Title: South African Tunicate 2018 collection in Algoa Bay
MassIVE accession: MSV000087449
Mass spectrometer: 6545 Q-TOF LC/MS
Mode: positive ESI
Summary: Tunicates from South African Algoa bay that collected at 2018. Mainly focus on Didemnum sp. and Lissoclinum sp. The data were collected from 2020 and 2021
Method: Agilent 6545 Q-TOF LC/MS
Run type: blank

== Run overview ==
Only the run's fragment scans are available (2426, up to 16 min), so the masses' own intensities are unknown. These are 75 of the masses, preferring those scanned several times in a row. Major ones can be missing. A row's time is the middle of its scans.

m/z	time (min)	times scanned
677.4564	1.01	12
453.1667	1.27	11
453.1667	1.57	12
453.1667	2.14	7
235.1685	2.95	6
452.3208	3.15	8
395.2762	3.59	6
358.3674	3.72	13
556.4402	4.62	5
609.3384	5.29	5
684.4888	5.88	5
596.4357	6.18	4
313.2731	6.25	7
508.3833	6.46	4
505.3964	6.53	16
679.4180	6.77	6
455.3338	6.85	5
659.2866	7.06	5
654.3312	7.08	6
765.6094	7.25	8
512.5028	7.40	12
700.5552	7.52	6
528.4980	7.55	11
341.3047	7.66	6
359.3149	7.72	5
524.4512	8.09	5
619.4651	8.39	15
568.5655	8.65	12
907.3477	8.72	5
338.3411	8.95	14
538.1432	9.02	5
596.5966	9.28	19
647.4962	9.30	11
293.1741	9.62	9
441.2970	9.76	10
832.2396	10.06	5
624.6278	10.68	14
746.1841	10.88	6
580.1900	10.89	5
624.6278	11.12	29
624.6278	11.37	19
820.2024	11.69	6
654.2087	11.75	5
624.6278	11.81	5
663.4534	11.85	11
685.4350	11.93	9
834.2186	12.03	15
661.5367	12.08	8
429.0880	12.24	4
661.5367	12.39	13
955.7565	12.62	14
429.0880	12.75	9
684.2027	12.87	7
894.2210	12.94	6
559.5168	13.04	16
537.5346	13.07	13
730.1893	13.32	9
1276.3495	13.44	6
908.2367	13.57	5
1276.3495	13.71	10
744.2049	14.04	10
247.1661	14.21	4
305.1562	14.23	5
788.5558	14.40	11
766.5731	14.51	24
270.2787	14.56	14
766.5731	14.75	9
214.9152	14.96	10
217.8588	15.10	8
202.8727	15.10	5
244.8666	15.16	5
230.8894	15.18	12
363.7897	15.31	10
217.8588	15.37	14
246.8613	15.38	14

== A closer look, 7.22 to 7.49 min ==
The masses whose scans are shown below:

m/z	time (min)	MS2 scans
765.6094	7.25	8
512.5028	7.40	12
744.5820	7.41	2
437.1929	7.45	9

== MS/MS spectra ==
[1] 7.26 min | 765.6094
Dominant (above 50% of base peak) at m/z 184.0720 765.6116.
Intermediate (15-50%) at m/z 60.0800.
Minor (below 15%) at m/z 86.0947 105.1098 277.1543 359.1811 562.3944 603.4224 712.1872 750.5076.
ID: Tentative composition C41H86N2O8P+. A better scan would help confirm this. (p = 0.64).
Fragment ions: 60.0800 = C3H10N+ | 277.1543 = C15H21N2O3+ | 765.6116 = C41H86N2O8P+ (precursor)

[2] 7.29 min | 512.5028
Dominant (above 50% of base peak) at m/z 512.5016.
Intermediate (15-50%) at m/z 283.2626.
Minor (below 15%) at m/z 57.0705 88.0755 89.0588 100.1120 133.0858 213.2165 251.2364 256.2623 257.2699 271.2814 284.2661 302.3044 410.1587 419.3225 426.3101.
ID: Tentative composition C32H66NO3+. (p = 0.81).
Fragment ions: 57.0705 = C4H9+ | 88.0755 = C4H10NO+ | 100.1120 = C6H14N+ | 251.2364 = C17H31O+ | 256.2623 = C16H34NO+ | 283.2626 = C18H35O2+ | 512.5016 = C32H66NO3+ (precursor)
Ranked candidates for C32H65NO3 [M+H]+: 0.12 2-[dodecyl(2-hydroxyethyl)amino]ethyl hexadecanoate, CCCCCCCCCCCCCCCC(=O)OCCN(CCO)CCCCCCCCCCCC | 0.03 N-[2,3-di(tetradecoxy)propyl]formamide, CCCCCCCCCCCCCCOCC(CNC=O)OCCCCCCCCCCCCCC | 0.85 none of these

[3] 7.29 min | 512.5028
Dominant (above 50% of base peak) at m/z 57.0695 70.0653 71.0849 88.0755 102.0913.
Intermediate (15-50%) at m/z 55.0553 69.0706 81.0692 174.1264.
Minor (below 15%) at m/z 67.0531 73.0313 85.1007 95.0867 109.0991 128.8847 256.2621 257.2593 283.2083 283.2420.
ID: Composition C32H66NO3+; not identified further. A better scan would help confirm this. (p = 0.92).
Fragment ions: 57.0695 = C4H9+ | 69.0706 = C5H9+ | 70.0653 = C4H8N+ | 71.0849 = C5H11+ | 81.0692 = C6H9+ | 85.1007 = C6H13+ | 88.0755 = C4H10NO+ | 102.0913 = C5H12NO+

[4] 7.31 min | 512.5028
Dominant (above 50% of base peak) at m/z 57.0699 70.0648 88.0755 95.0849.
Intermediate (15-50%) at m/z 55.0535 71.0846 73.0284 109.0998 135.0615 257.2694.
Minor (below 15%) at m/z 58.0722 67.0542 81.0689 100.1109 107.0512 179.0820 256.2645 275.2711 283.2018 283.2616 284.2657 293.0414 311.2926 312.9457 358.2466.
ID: Tentative composition C32H66NO3+. A better scan would help confirm this. (p = 0.86).
Fragment ions: 55.0535 = C4H7+ | 57.0699 = C4H9+ | 67.0542 = C5H7+ | 71.0846 = C5H11+ | 73.0284 = C3H5O2+ | 81.0689 = C6H9+ | 95.0849 = C7H11+ | 256.2645 = C16H34NO+ | 283.2616 = C18H35O2+ | 311.2926 = C20H39O2+

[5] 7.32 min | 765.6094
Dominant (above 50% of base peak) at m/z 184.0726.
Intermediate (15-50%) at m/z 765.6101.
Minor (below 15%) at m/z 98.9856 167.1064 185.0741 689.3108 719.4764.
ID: Tentative composition C41H86N2O8P+. A better scan would help confirm this. (p = 0.63).
Fragment ions: 184.0726 = C5H15NO4P+ | 765.6101 = C41H86N2O8P+ (precursor)

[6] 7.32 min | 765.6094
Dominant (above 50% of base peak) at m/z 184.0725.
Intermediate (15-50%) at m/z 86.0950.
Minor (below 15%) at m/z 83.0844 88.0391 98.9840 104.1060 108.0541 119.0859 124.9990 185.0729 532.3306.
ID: A weak lead: PC 33:0, C41H82NO8P, [M+NH4]+. A better scan would help confirm this. (p = 0.52).
Fragment ions: 98.9840 = H4O4P+ | 104.1060 = C5H14NO+ | 119.0859 = C9H11+ | 184.0725 = C5H15NO4P+

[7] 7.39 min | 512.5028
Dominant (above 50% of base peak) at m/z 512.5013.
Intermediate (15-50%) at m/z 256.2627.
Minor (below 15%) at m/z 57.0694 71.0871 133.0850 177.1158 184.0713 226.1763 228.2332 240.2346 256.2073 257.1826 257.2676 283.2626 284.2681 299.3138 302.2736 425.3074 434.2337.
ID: Composition C32H66NO3+; not identified further. A better scan would help confirm this. (p = 0.94).
Fragment ions: 57.0694 = C4H9+ | 228.2332 = C14H30NO+ | 256.2627 = C16H34NO+ | 283.2626 = C18H35O2+ | 512.5013 = C32H66NO3+ (precursor)

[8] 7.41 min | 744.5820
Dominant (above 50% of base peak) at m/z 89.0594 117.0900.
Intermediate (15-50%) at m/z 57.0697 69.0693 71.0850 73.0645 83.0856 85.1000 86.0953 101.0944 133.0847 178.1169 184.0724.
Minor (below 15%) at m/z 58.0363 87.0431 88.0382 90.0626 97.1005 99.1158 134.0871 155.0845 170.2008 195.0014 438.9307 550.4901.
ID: Small ions: 97.1005 C7H13+, 89.0594 C4H9O2+, 83.0856 C6H11+, 71.0850 C5H11+, 69.0693 C5H9+, 57.0697 C4H9+. Possible markers: 89.0594 (polyethylene glycol unit).

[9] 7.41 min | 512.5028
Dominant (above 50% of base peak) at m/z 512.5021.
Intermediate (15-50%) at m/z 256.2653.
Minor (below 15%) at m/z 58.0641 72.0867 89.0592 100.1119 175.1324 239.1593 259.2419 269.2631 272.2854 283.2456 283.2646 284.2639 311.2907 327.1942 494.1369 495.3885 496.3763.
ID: Tentative composition C32H66NO3+. A better scan would help confirm this.

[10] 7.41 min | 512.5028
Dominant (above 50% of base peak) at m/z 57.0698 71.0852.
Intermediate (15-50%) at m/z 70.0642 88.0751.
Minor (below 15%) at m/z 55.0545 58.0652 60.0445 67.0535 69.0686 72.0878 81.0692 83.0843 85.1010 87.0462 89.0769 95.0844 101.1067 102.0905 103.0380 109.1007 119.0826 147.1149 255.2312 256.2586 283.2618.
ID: Composition C32H66NO3+; not identified further. A better scan would help confirm this. (p = 0.92).
Fragment ions: 55.0545 = C4H7+ | 57.0698 = C4H9+ | 58.0652 = C3H8N+ | 60.0445 = C2H6NO+ | 67.0535 = C5H7+ | 70.0642 = C4H8N+ | 71.0852 = C5H11+ | 81.0692 = C6H9+ | 85.1010 = C6H13+ | 88.0751 = C4H10NO+ | 102.0905 = C5H12NO+ | 103.0380 = C4H7O3+ | 109.1007 = C8H13+ | 255.2312 = C16H31O2+ | 283.2618 = C18H35O2+

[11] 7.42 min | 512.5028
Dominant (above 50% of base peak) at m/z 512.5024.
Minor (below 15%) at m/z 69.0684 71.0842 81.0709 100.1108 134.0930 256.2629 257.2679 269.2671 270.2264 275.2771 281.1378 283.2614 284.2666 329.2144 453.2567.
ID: Tentative composition C32H66NO3+.

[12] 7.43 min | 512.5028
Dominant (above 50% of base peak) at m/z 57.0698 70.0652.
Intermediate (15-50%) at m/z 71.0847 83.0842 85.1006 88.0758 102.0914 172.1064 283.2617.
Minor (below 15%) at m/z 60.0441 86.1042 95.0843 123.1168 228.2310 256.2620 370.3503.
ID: Composition C32H66NO3+; not identified further. A better scan would help confirm this. (p = 0.92).
Fragment ions: 57.0698 = C4H9+ | 60.0441 = C2H6NO+ | 70.0652 = C4H8N+ | 71.0847 = C5H11+ | 85.1006 = C6H13+ | 88.0758 = C4H10NO+ | 102.0914 = C5H12NO+ | 123.1168 = C9H15+ | 228.2310 = C14H30NO+ | 256.2620 = C16H34NO+ | 283.2617 = C18H35O2+

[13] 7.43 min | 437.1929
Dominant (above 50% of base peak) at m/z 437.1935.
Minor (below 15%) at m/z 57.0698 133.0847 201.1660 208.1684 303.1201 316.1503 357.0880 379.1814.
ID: Tentative composition C24H30NaO6+. A better scan would help confirm this.

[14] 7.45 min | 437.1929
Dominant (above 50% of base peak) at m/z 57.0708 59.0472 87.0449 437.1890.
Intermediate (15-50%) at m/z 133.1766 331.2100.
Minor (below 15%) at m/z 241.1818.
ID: Small ions: 87.0449 C4H7O2+, 57.0708 C4H9+.

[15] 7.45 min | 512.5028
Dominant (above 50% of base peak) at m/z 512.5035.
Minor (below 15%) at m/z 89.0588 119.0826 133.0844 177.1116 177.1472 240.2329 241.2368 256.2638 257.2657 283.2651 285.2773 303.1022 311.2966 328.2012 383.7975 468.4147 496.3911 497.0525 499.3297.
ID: Tentative composition C32H66NO3+. A better scan would help confirm this.

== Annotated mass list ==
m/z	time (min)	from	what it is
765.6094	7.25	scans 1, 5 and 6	tentatively PC 33:0, C41H82NO8P [M+NH4]+
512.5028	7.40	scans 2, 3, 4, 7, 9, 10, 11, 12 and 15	tentatively C32H66NO3+
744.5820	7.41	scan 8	unknown
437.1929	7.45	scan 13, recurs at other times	tentatively C24H30NaO6+ (perhaps background, or a peak's tail)